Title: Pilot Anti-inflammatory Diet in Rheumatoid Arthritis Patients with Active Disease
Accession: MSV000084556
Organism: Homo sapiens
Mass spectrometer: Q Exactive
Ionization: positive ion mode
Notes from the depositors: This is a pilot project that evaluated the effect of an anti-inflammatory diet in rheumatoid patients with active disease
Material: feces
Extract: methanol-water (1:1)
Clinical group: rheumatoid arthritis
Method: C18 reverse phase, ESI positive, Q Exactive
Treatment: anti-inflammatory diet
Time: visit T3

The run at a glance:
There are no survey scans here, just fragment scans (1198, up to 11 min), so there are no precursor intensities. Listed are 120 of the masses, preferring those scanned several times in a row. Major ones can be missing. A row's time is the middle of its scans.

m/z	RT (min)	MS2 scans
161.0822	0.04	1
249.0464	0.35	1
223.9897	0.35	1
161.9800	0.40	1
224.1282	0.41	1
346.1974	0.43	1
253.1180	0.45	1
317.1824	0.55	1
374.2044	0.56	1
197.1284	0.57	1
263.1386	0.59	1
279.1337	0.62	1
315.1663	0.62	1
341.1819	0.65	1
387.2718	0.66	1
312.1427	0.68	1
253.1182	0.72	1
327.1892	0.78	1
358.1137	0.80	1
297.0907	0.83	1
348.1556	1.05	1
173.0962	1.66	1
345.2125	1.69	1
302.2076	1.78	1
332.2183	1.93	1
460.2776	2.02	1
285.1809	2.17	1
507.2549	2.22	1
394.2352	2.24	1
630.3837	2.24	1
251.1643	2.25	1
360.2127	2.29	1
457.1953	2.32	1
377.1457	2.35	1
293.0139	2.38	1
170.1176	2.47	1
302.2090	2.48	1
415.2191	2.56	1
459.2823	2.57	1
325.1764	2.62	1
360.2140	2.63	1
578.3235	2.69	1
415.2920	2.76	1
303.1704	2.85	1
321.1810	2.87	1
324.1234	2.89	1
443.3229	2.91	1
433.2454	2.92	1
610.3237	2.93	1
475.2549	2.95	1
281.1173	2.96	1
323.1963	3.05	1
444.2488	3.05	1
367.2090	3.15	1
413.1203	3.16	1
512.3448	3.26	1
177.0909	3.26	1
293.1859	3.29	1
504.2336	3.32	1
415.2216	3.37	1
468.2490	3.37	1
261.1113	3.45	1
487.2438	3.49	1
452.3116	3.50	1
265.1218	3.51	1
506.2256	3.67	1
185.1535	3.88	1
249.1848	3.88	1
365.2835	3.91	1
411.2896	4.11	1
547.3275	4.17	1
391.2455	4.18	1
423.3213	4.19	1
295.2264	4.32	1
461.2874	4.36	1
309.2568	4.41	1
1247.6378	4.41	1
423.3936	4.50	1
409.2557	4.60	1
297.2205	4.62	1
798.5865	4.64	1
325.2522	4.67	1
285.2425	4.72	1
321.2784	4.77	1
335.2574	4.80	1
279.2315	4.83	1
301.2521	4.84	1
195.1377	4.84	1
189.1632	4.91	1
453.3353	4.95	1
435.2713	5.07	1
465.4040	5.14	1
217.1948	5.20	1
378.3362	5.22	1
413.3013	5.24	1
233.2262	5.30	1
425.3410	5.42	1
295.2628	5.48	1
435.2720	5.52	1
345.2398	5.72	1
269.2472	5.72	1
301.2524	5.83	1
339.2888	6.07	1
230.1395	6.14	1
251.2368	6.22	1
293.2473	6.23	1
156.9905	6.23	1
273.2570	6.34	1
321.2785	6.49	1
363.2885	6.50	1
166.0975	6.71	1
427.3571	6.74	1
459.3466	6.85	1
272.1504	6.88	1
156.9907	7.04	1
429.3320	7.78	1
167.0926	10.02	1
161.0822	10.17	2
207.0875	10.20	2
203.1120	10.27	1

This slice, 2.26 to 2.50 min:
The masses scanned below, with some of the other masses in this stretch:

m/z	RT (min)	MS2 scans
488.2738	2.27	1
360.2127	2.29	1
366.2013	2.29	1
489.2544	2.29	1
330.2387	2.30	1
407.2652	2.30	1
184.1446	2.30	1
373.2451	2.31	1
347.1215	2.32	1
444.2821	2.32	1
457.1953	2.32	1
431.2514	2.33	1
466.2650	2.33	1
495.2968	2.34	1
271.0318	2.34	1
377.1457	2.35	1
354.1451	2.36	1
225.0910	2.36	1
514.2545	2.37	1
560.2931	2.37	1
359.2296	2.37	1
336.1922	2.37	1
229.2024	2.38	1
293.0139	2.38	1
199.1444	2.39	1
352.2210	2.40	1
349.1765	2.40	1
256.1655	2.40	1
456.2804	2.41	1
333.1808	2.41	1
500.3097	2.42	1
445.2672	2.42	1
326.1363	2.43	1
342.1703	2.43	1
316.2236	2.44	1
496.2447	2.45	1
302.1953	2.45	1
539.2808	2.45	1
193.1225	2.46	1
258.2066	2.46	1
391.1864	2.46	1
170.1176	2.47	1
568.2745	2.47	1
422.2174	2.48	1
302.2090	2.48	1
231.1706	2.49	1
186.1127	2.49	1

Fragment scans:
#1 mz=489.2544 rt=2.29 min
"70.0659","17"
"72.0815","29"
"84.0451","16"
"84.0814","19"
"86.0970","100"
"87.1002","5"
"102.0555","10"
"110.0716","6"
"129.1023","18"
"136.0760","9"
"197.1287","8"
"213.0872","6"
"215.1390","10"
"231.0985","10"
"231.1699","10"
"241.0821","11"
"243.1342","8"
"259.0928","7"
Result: Likely formula C21H36N4O9 ([M+H]+, ion C21H37N4O9+). Estimated probability 0.99.
Peak assignments: 70.0659 C4H8N+; 72.0815 C4H10N+; 84.0451 C4H6NO+; 84.0814 C5H10N+; 86.0970 C5H12N+; 102.0555 C4H8NO2+; 110.0716 C5H8N3+; 129.1023 C6H13N2O+; 136.0760 C8H10NO+; 197.1287 C10H17N2O2+; 213.0872 C9H13N2O4+; 215.1390 C10H19N2O3+; 231.0985 C9H15N2O5+; 231.1699 C11H23N2O3+; 241.0821 C10H13N2O5+; 243.1342 C11H19N2O4+; 259.0928 C10H15N2O6+

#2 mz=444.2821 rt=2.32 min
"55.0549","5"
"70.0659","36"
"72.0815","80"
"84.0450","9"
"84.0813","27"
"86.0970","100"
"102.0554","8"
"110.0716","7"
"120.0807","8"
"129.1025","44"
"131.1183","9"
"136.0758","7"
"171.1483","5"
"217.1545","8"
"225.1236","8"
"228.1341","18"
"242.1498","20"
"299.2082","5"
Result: Tentative composition C20H38N5O6+. Estimated probability 0.71.
Peak assignments: 55.0549 C4H7+; 70.0659 C4H8N+; 72.0815 C4H10N+; 84.0450 C4H6NO+; 84.0813 C5H10N+; 86.0970 C5H12N+; 102.0554 C4H8NO2+; 110.0716 C5H8N3+; 120.0807 C8H10N+; 129.1025 C6H13N2O+; 131.1183 C6H15N2O+; 136.0758 C8H10NO+; 217.1545 C10H21N2O3+; 225.1236 C11H17N2O3+; 228.1341 C10H18N3O3+; 242.1498 C11H20N3O3+; 299.2082 C14H27N4O3+

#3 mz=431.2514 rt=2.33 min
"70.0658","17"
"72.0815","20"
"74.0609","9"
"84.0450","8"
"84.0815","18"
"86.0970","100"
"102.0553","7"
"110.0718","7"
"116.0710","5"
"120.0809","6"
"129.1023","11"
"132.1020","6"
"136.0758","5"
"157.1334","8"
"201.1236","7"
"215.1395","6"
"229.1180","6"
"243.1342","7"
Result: Tentatively CCC(C)C(N)C(=O)NC(C)C(=O)NC(C(=O)NC(CCC(=O)O)C(=O)O)C(C)C or a related isomer (C19H34N4O7, [M+H]+). Estimated probability 0.51.
Peak assignments: 70.0658 C4H8N+; 72.0815 C4H10N+; 74.0609 C3H8NO+; 84.0450 C4H6NO+; 84.0815 C5H10N+; 86.0970 C5H12N+; 102.0553 C4H8NO2+; 110.0718 C5H8N3+; 116.0710 C5H10NO2+; 120.0809 C8H10N+; 129.1023 C6H13N2O+; 132.1020 C6H14NO2+; 136.0758 C8H10NO+; 157.1334 C8H17N2O+; 201.1236 C9H17N2O3+; 215.1395 C10H19N2O3+; 229.1180 C10H17N2O4+; 243.1342 C11H19N2O4+

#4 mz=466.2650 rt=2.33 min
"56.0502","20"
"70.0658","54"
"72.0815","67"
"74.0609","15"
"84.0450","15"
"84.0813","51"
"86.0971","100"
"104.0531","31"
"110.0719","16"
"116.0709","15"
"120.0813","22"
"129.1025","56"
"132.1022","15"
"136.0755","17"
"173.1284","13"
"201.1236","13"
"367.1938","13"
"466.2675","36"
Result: Fragments with one fitting formula: 132.1022 C6H14NO2+, 129.1025 C6H13N2O+, 120.0813 C8H10N+, 116.0709 C5H10NO2+, 86.0971 C5H12N+, 84.0813 C5H10N+, 84.0450 C4H6NO+, 74.0609 C3H8NO+, 72.0815 C4H10N+, 70.0658 C4H8N+, 56.0502 C3H6N+. Possible markers: 120.0813 (phenylalanine immonium), 86.0971 (leucine or isoleucine immonium), 84.0813 (lysine or pipecolate immonium). Formula: undetermined. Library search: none.

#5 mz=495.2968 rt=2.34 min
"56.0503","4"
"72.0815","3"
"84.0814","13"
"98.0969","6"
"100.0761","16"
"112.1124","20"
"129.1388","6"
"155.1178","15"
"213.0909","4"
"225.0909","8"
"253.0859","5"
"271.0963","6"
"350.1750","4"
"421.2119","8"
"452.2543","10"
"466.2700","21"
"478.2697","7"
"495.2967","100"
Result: Likely formula C28H38N4O4 ([M+H]+, ion C28H39N4O4+). Estimated probability 0.99. Likely class: Macrolactams.
Possible structures for C28H38N4O4 [M+H]+ (probability): O=C1CC2NCCCNCCCCN(CCCN1)C(=O)CCc1ccc(O)c(c1)Oc1ccc2cc1 (in silico) (18%); other (82%)
Peak assignments: 56.0503 C3H6N+; 72.0815 C4H10N+; 84.0814 C5H10N+; 98.0969 C6H12N+; 100.0761 C5H10NO+; 112.1124 C7H14N+; 129.1388 C7H17N2+; 155.1178 C8H15N2O+; 213.0909 C14H13O2+; 225.0909 C15H13O2+; 253.0859 C16H13O3+; 271.0963 C16H15O4+; 350.1750 C22H24NO3+; 421.2119 C25H29N2O4+ loss of C3H10N2; 452.2543 C26H34N3O4+ loss of C2H5N; 466.2700 C27H36N3O4+ loss of CH3N; 478.2697 C28H36N3O4+ loss of NH3; 495.2967 C28H39N4O4+ precursor

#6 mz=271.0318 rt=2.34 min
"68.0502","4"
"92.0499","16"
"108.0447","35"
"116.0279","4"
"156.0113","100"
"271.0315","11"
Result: Level 2: sulfamethizole | C9H10N4O2S2 | [M+H]+ | Cc1nnc(NS(=O)(=O)c2ccc(N)cc2)s1.
Peak assignments: 92.0499 C6H6N+; 108.0447 C6H6NO+; 116.0279 C3H6N3S+; 156.0113 C6H6NO2S+; 271.0315 C9H11N4O2S2+ precursor

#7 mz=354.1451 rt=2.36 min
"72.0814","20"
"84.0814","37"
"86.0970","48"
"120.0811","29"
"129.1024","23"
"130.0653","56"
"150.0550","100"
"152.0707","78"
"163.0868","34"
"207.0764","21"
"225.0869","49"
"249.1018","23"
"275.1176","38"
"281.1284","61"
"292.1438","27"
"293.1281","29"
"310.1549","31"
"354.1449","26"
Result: [M+H]+ of C19H19N3O4; best candidate, uncertain: Cc1ncc(CO)c(C2NC(C(=O)O)Cc3c2[nH]c2ccccc32)c1O. Estimated probability 0.51.
Possible structures for C19H19N3O4 [M+H]+ (probability): Cc1ncc(CO)c(C2NC(C(=O)O)Cc3c2[nH]c2ccccc32)c1O (51%); other (49%)
Peak assignments: 72.0814 C4H10N+; 84.0814 C5H10N+; 86.0970 C5H12N+; 120.0811 C8H10N+; 129.1024 C6H13N2O+; 130.0653 C9H8N+; 150.0550 C8H8NO2+; 152.0707 C8H10NO2+; 163.0868 C9H11N2O+; 207.0764 C10H11N2O3+; 225.0869 C10H13N2O4+; 249.1018 C16H13N2O+; 275.1176 C18H15N2O+ loss of CH5NO3; 281.1284 C17H17N2O2+ loss of C2H3NO2; 292.1438 C18H18N3O+ loss of CH2O3; 293.1281 C18H17N2O2+ loss of CH3NO2; 310.1549 C18H20N3O2+ loss of CO2; 354.1449 C19H20N3O4+ precursor

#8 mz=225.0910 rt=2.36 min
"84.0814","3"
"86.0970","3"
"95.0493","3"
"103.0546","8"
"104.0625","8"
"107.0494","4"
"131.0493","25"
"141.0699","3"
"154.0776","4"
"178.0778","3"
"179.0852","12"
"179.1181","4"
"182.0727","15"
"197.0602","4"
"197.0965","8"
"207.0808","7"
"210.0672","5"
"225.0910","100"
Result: The ion is best explained as C15H13O2+.
Peak assignments: 95.0493 C6H7O+; 103.0546 C8H7+; 104.0625 C8H8+•; 107.0494 C7H7O+; 131.0493 C9H7O+ loss of C6H6O; 141.0699 C11H9+ loss of C4H4O2; 154.0776 C12H10+•; 178.0778 C14H10+•; 179.0852 C14H11+ loss of CH2O2; 182.0727 C13H10O+•; 197.0602 C13H9O2+ loss of C2H4; 197.0965 C14H13O+ loss of CO; 207.0808 C15H11O+ loss of H2O; 210.0672 C14H10O2+•; 225.0910 C15H13O2+ precursor

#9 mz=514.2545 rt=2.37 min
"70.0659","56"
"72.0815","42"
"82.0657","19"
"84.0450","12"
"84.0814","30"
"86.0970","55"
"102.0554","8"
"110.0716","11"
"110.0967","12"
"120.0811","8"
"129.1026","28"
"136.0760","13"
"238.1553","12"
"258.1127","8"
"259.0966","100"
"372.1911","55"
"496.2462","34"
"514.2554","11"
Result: The ion is C27H36N3O7+. This ion alone may not settle the call. Estimated probability 0.93.
Peak assignments: 70.0659 C4H8N+; 72.0815 C4H10N+; 82.0657 C5H8N+; 84.0450 C4H6NO+; 84.0814 C5H10N+; 86.0970 C5H12N+; 102.0554 C4H8NO2+; 110.0716 C5H8N3+; 110.0967 C7H12N+; 120.0811 C8H10N+; 129.1026 C6H13N2O+; 136.0760 C8H10NO+; 238.1553 C12H20N3O2+; 258.1127 C15H16NO3+; 259.0966 C15H15O4+; 372.1911 C20H26N3O4+; 496.2462 C27H34N3O6+ loss of H2O; 514.2554 C27H36N3O7+ precursor

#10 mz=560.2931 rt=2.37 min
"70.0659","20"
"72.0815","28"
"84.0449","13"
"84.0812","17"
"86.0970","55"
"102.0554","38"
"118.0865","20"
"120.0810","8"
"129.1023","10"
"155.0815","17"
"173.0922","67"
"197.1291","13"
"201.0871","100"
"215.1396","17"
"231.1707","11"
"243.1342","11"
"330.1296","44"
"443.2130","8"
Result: Likely formula C24H41N5O10 ([M+H]+, ion C24H42N5O10+). Estimated probability 0.98.
Peak assignments: 70.0659 C4H8N+; 72.0815 C4H10N+; 84.0449 C4H6NO+; 84.0812 C5H10N+; 86.0970 C5H12N+; 102.0554 C4H8NO2+; 118.0865 C5H12NO2+; 120.0810 C8H10N+; 129.1023 C6H13N2O+; 155.0815 C7H11N2O2+; 173.0922 C7H13N2O3+; 197.1291 C10H17N2O2+; 201.0871 C8H13N2O4+; 215.1396 C10H19N2O3+; 231.1707 C11H23N2O3+; 243.1342 C11H19N2O4+; 330.1296 C13H20N3O7+; 443.2130 C19H31N4O8+

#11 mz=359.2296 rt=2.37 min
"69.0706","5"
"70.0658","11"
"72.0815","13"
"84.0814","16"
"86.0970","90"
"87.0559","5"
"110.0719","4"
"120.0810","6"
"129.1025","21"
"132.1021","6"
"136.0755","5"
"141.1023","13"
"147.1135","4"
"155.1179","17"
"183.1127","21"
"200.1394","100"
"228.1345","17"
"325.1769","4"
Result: Likely formula C16H30N4O5 ([M+H]+, ion C16H31N4O5+). Estimated probability 0.97.
Possible structures for C16H30N4O5 [M+H]+ (probability): Asn-Ile-Ile, CCC(C)C(NC(=O)C(NC(=O)C(N)CC(N)=O)C(C)CC)C(=O)O (10%); Asn-Ile-Leu, CCC(C)C(NC(=O)C(N)CC(N)=O)C(=O)NC(CC(C)C)C(=O)O (4%); Asn-Leu-Ile, CCC(C)C(NC(=O)C(CC(C)C)NC(=O)C(N)CC(N)=O)C(=O)O (4%); other (82%)
Peak assignments: 69.0706 C5H9+; 70.0658 C4H8N+; 72.0815 C4H10N+; 84.0814 C5H10N+; 86.0970 C5H12N+; 87.0559 C3H7N2O+; 120.0810 C8H10N+; 129.1025 C6H13N2O+; 132.1021 C6H14NO2+; 136.0755 C8H10NO+; 141.1023 C7H13N2O+; 155.1179 C8H15N2O+; 183.1127 C9H15N2O2+; 200.1394 C9H18N3O2+; 228.1345 C10H18N3O3+

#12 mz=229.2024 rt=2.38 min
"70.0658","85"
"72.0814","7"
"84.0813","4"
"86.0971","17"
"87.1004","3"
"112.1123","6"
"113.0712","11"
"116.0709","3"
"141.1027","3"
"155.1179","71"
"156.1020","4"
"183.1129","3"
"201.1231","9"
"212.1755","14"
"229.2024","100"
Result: Tentative composition C11H25N4O+. This spectrum alone may not be enough to confirm it. Estimated probability 0.83.
Possible structures for C11H24N4O [M+H]+ (probability): NCCCNCCCCN1CCCNC1=O (in silico) (11%); other (89%)
Peak assignments: 70.0658 C4H8N+; 72.0814 C4H10N+; 84.0813 C5H10N+; 86.0971 C5H12N+; 112.1123 C7H14N+; 113.0712 C5H9N2O+; 155.1179 C8H15N2O+ loss of C3H10N2; 212.1755 C11H22N3O+ loss of NH3; 229.2024 C11H25N4O+ precursor

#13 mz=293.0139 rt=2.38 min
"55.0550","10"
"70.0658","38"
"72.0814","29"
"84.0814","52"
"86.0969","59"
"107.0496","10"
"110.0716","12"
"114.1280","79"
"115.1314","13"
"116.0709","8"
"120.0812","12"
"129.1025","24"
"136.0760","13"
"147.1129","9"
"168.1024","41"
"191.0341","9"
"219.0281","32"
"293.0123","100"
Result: Comes out with scan 6, and together they fit one molecule, C9H10N4O2S2, as [M+H]+ there and [M+Na]+ here. Going by this scan only: Fragments with one fitting formula: 86.0969 C5H12N+, 84.0814 C5H10N+, 72.0814 C4H10N+, 70.0658 C4H8N+, 55.0550 C4H7+. Possible markers: 86.0969 (leucine or isoleucine immonium), 84.0814 (lysine or pipecolate immonium), 70.0658 (proline immonium). Formula: undetermined. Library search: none.

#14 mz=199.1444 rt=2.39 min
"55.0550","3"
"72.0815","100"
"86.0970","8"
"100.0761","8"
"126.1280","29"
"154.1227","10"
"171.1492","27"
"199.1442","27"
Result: The ion is C10H19N2O2+. Estimated probability 1.00. Likely class: Carboxylic acids and derivatives.
Peak assignments: 72.0815 C4H10N+; 86.0970 C5H12N+; 100.0761 C5H10NO+ loss of C5H9NO; 126.1280 C8H16N+ loss of C2H3NO2; 154.1227 C9H16NO+ loss of CH3NO; 171.1492 C9H19N2O+ loss of CO; 199.1442 C10H19N2O2+ precursor

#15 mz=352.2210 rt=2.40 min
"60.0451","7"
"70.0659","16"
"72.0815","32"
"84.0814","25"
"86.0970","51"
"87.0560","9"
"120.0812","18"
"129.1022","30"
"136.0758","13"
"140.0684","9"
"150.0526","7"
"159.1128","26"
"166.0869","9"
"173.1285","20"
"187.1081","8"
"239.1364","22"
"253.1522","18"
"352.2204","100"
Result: Likely formula C16H31N3O4 ([M+Na]+, ion C16H31N3NaO4+). Estimated probability 0.73.
Possible structures for C16H31N3O4 [M+Na]+ (probability): Val-Val-Ile, CCC(C)C(NC(=O)C(NC(=O)C(N)C(C)C)C(C)C)C(=O)O (10%); Val-Val-Leu, CC(C)CC(NC(=O)C(NC(=O)C(N)C(C)C)C(C)C)C(=O)O (3%); other (87%)
Peak assignments: 60.0451 C2H6NO+; 70.0659 C4H8N+; 72.0815 C4H10N+; 84.0814 C5H10N+; 86.0970 C5H12N+; 87.0560 C3H7N2O+; 120.0812 C8H10N+; 129.1022 C6H13N2O+; 136.0758 C8H10NO+; 140.0684 C5H11NNaO2+; 150.0526 C6H9NNaO2+; 159.1128 C7H15N2O2+; 166.0869 C9H12NO2+; 173.1285 C8H17N2O2+; 187.1081 C8H15N2O3+; 239.1364 C10H20N2NaO3+; 253.1522 C11H22N2NaO3+ loss of C5H9NO; 352.2204 C16H31N3NaO4+ precursor

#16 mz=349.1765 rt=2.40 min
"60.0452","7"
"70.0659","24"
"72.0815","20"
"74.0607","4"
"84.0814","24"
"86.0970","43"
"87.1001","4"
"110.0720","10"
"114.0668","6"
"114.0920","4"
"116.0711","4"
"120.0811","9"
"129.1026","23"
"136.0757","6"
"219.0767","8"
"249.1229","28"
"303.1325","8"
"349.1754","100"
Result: The ion is C18H25N2O5+. Estimated probability 0.93.
Peak assignments: 60.0452 C2H6NO+; 70.0659 C4H8N+; 72.0815 C4H10N+; 74.0607 C3H8NO+; 84.0814 C5H10N+; 86.0970 C5H12N+; 114.0920 C6H12NO+; 116.0711 C5H10NO2+; 120.0811 C8H10N+; 129.1026 C6H13N2O+; 136.0757 C8H10NO+; 219.0767 C11H11N2O3+; 249.1229 C13H17N2O3+; 349.1754 C18H25N2O5+ precursor

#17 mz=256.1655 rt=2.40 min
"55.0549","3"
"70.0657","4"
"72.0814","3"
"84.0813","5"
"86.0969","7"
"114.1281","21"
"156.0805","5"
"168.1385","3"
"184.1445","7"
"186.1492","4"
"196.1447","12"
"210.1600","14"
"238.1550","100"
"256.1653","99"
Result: Likely formula C12H21N3O3 ([M+H]+, ion C12H22N3O3+). Estimated probability 0.97.
Peak assignments: 84.0813 C5H10N+; 86.0969 C5H12N+; 114.1281 C7H16N+; 156.0805 C11H10N+; 184.1445 C9H18N3O+ loss of C3H4O2; 196.1447 C10H18N3O+ loss of C2H4O2; 210.1600 C11H20N3O+ loss of CH2O2; 238.1550 C12H20N3O2+ loss of H2O; 256.1653 C12H22N3O3+ precursor

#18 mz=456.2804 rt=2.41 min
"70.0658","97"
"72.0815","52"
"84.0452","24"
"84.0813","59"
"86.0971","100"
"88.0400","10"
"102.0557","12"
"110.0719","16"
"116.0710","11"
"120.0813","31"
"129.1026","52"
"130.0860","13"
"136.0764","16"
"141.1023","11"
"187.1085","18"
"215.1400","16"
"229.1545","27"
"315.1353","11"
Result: Tentative composition C21H38N5O6+. Estimated probability 0.67.
Peak assignments: 70.0658 C4H8N+; 72.0815 C4H10N+; 84.0452 C4H6NO+; 84.0813 C5H10N+; 86.0971 C5H12N+; 88.0400 C3H6NO2+; 102.0557 C4H8NO2+; 110.0719 C5H8N3+; 116.0710 C5H10NO2+; 120.0813 C8H10N+; 129.1026 C6H13N2O+; 130.0860 C6H12NO2+; 136.0764 C8H10NO+; 141.1023 C7H13N2O+; 187.1085 C8H15N2O3+; 215.1400 C10H19N2O3+; 229.1545 C11H21N2O3+

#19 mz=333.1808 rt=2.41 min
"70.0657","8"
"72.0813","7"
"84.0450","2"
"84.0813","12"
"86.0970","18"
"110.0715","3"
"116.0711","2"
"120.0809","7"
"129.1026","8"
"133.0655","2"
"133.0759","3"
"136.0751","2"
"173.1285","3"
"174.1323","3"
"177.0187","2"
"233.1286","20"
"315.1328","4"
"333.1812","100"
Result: Tentative composition C18H25N2O4+. This ion alone may not settle the call. Estimated probability 0.77.
Peak assignments: 70.0657 C4H8N+; 72.0813 C4H10N+; 84.0450 C4H6NO+; 84.0813 C5H10N+; 86.0970 C5H12N+; 116.0711 C5H10NO2+; 120.0809 C8H10N+; 129.1026 C6H13N2O+; 133.0655 C9H9O+; 133.0759 C8H9N2+; 136.0751 C8H10NO+; 173.1285 C8H17N2O2+; 177.0187 C9H5O4+; 233.1286 C13H17N2O2+; 333.1812 C18H25N2O4+ precursor

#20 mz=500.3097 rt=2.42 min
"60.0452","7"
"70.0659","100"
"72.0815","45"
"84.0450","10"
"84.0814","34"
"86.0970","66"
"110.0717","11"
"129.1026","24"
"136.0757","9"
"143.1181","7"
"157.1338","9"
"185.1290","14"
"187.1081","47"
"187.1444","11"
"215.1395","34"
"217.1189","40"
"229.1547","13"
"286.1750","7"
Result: Tentative composition C23H42N5O7+. Estimated probability 0.59.
Peak assignments: 60.0452 C2H6NO+; 70.0659 C4H8N+; 72.0815 C4H10N+; 84.0450 C4H6NO+; 84.0814 C5H10N+; 86.0970 C5H12N+; 110.0717 C5H8N3+; 129.1026 C6H13N2O+; 136.0757 C8H10NO+; 143.1181 C7H15N2O+; 157.1338 C8H17N2O+; 185.1290 C9H17N2O2+; 187.1081 C8H15N2O3+; 187.1444 C9H19N2O2+; 215.1395 C10H19N2O3+; 217.1189 C9H17N2O4+; 229.1547 C11H21N2O3+

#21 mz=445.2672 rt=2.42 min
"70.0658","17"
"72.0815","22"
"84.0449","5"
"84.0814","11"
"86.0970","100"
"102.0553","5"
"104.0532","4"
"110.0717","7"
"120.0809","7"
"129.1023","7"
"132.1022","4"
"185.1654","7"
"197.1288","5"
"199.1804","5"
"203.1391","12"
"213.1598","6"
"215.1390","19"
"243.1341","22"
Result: Likely formula C20H36N4O7 ([M+H]+, ion C20H37N4O7+). Estimated probability 0.93.
Possible structures for C20H36N4O7 [M+H]+ (probability): CCC(C)C(NC(=O)C(C)NC(=O)C(CCC(=O)O)NC(=O)C(N)CC(C)C)C(=O)O (in silico) (10%); other (90%)
Peak assignments: 70.0658 C4H8N+; 72.0815 C4H10N+; 84.0449 C4H6NO+; 84.0814 C5H10N+; 86.0970 C5H12N+; 102.0553 C4H8NO2+; 110.0717 C5H8N3+; 120.0809 C8H10N+; 129.1023 C6H13N2O+; 132.1022 C6H14NO2+; 185.1654 C10H21N2O+; 197.1288 C10H17N2O2+; 199.1804 C11H23N2O+; 203.1391 C9H19N2O3+; 213.1598 C11H21N2O2+; 215.1390 C10H19N2O3+; 243.1341 C11H19N2O4+

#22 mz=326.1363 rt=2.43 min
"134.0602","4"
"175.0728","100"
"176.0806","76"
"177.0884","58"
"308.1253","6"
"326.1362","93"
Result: [M+H]+ of C15H15N7O2, probably CN(Cc1cnc2nc(N)nc(N)c2n1)c1ccc(C(=O)O)cc1. Estimated probability 0.74. Likely class: Pteridines and derivatives.
Possible structures for C15H15N7O2 [M+H]+ (probability): CN(Cc1cnc2nc(N)nc(N)c2n1)c1ccc(C(=O)O)cc1 (74%); other (26%)
Peak assignments: 175.0728 C7H7N6+; 176.0806 C7H8N6+•; 177.0884 C7H9N6+; 308.1253 C15H14N7O+ loss of H2O; 326.1362 C15H16N7O2+ precursor

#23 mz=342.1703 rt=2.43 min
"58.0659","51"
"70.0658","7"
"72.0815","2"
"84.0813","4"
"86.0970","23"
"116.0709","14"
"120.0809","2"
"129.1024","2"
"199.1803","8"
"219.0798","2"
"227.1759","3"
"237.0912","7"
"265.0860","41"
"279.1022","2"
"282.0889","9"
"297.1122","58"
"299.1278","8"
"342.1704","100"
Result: The ion is C20H24NO4+. Estimated probability 1.00.
Peak assignments: 58.0659 C3H8N+; 70.0658 C4H8N+; 72.0815 C4H10N+; 84.0813 C5H10N+; 86.0970 C5H12N+; 116.0709 C5H10NO2+; 237.0912 C16H13O2+; 265.0860 C17H13O3+; 282.0889 C17H14O4+•; 297.1122 C18H17O4+ loss of C2H7N; 299.1278 C18H19O4+ loss of C2H5N; 342.1704 C20H24NO4+ precursor

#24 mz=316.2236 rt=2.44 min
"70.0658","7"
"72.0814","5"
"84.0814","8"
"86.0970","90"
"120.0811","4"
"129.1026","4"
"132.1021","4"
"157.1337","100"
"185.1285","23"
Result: Likely formula C15H29N3O4 ([M+H]+, ion C15H30N3O4+). Estimated probability 0.99.
Possible structures for C15H29N3O4 [M+H]+ (probability): Ala-Ile-Ile, CCC(C)C(NC(=O)C(NC(=O)C(C)N)C(C)CC)C(=O)O (8%); Ala-Ile-Leu, CCC(C)C(NC(=O)C(C)N)C(=O)NC(CC(C)C)C(=O)O (6%); Ala-Leu-Ile, CCC(C)C(NC(=O)C(CC(C)C)NC(=O)C(C)N)C(=O)O (5%); Ala-Leu-Leu, CC(C)CC(NC(=O)C(CC(C)C)NC(=O)C(C)N)C(=O)O (3%); other (78%)
Peak assignments: 70.0658 C4H8N+; 72.0814 C4H10N+; 84.0814 C5H10N+; 86.0970 C5H12N+; 120.0811 C8H10N+; 157.1337 C8H17N2O+; 185.1285 C9H17N2O2+

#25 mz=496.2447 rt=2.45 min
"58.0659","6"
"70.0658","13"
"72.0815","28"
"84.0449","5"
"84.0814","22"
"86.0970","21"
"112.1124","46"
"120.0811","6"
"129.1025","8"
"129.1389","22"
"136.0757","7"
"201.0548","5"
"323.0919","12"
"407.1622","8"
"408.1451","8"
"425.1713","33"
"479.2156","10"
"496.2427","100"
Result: Likely formula C27H33N3O6 ([M+H]+, ion C27H34N3O6+). Estimated probability 0.93.
Peak assignments: 58.0659 C3H8N+; 70.0658 C4H8N+; 72.0815 C4H10N+; 84.0449 C4H6NO+; 84.0814 C5H10N+; 86.0970 C5H12N+; 112.1124 C7H14N+; 120.0811 C8H10N+; 129.1025 C6H13N2O+; 129.1389 C7H17N2+; 136.0757 C8H10NO+; 201.0548 C12H9O3+; 323.0919 C19H15O5+; 407.1622 C23H23N2O5+ loss of C4H11NO; 408.1451 C23H22NO6+ loss of C4H12N2; 425.1713 C23H25N2O6+ loss of C4H9N; 496.2427 C27H34N3O6+ precursor

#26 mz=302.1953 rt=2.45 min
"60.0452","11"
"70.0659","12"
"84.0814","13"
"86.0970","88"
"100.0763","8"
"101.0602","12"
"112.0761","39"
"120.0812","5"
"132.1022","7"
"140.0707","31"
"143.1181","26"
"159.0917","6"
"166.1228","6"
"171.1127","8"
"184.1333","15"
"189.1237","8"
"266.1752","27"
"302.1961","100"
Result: Likely formula C15H27NO5 ([M+H]+, ion C15H28NO5+). This scan alone may not settle the call. Estimated probability 0.80.
Peak assignments: 60.0452 C2H6NO+; 70.0659 C4H8N+; 84.0814 C5H10N+; 86.0970 C5H12N+; 100.0763 C5H10NO+; 101.0602 C5H9O2+; 112.0761 C6H10NO+; 120.0812 C8H10N+; 132.1022 C6H14NO2+; 140.0707 C7H10NO2+; 166.1228 C10H16NO+; 184.1333 C10H18NO2+; 266.1752 C15H24NO3+ loss of 2 H2O; 302.1961 C15H28NO5+ precursor

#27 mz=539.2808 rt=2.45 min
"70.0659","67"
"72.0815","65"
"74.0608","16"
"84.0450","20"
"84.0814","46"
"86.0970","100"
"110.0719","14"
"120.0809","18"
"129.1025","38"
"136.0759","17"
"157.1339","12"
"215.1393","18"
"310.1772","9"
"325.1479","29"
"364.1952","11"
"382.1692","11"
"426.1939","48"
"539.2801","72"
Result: Fragments with one fitting formula: 157.1339 C8H17N2O+, 136.0759 C8H10NO+, 129.1025 C6H13N2O+, 120.0809 C8H10N+, 86.0970 C5H12N+, 84.0814 C5H10N+, 84.0450 C4H6NO+, 74.0608 C3H8NO+, 72.0815 C4H10N+, 70.0659 C4H8N+. Possible markers: 136.0759 (tyrosine immonium), 120.0809 (phenylalanine immonium), 86.0970 (leucine or isoleucine immonium). Formula: undetermined. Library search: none.

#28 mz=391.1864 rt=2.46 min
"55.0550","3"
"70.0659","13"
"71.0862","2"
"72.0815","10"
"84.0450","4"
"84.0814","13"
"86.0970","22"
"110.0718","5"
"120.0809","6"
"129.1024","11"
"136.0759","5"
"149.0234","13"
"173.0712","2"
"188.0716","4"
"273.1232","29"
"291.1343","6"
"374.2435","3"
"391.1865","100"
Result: Tentative formulas, best first: C20H27N2O6+, score 0.54. If right, neutral C20H26N2O6, [M+H]+. Assuming C20H27N2O6+: assigned product ions: 291.1343 C15H19N2O4+, 273.1232 C15H17N2O3+, 188.0716 C11H10NO2+, 173.0712 C10H9N2O+, 149.0234 C8H5O3+, 136.0759 C8H10NO+, 129.1024 C6H13N2O+, 120.0809 C8H10N+, 86.0970 C5H12N+, 84.0814 C5H10N+, 84.0450 C4H6NO+, 72.0815 C4H10N+, 71.0862 C5H11+, 70.0659 C4H8N+, 55.0550 C4H7+. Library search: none.

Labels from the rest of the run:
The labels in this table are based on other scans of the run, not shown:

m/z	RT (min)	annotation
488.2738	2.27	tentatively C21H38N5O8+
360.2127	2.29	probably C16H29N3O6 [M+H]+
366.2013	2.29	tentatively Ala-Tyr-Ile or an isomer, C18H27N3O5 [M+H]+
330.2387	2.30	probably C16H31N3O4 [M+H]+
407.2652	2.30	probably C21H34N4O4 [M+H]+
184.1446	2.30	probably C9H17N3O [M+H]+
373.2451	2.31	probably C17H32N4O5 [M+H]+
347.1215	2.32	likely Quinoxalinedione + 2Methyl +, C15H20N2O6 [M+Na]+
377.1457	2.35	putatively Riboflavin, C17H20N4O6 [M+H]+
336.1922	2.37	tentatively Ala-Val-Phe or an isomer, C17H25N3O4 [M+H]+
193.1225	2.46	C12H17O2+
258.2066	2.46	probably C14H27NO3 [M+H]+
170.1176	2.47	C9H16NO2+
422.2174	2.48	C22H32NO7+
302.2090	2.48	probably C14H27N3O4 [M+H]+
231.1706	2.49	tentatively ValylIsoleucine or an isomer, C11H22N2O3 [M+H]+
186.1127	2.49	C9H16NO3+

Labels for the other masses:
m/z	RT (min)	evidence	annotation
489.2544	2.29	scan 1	probably C21H36N4O9 [M+H]+
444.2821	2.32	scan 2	tentatively C20H38N5O6+
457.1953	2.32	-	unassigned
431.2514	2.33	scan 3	tentatively CCC(C)C(N)C(=O)NC(C)C(=O)NC(C(=O)NC(CCC(=O)O)C(=O)O)C(C)C or an isomer, C19H34N4O7 [M+H]+
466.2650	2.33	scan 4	unassigned
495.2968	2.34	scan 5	probably C28H38N4O4 [M+H]+
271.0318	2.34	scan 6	putatively sulfamethizole, C9H10N4O2S2 [M+H]+, often an added standard
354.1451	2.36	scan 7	tentatively Cc1ncc(CO)c(C2NC(C(=O)O)Cc3c2[nH]c2ccccc32)c1O, C19H19N3O4 [M+H]+
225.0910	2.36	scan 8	C15H13O2+
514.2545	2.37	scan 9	probably C27H36N3O7+
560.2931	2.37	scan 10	probably C24H41N5O10 [M+H]+
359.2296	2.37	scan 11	probably C16H30N4O5 [M+H]+
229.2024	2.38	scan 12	tentatively C11H25N4O+
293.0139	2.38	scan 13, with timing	probably [M+Na]+ of the molecule that gives 271.0318 (putatively sulfamethizole), often an added standard
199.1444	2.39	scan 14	C10H19N2O2+
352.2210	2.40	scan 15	probably C16H31N3O4 [M+Na]+
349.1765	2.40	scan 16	C18H25N2O5+
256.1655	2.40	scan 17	probably C12H21N3O3 [M+H]+
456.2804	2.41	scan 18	tentatively C21H38N5O6+
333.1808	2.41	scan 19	tentatively C18H25N2O4+
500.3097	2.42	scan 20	tentatively C23H42N5O7+
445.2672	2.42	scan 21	probably C20H36N4O7 [M+H]+
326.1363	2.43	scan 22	likely CN(Cc1cnc2nc(N)nc(N)c2n1)c1ccc(C(=O)O)cc1, C15H15N7O2 [M+H]+
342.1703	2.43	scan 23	C20H24NO4+
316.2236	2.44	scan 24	probably C15H29N3O4 [M+H]+
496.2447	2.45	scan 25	probably C27H33N3O6 [M+H]+
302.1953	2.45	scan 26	probably C15H27NO5 [M+H]+
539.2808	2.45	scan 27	unassigned
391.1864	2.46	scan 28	unassigned
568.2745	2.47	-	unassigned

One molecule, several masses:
- At 2.34 min, 2 masses probably come from one molecule, putatively sulfamethizole (C9H10N4O2S2), often an added standard: 271.0318 [M+H]+ and 293.0139 [M+Na]+.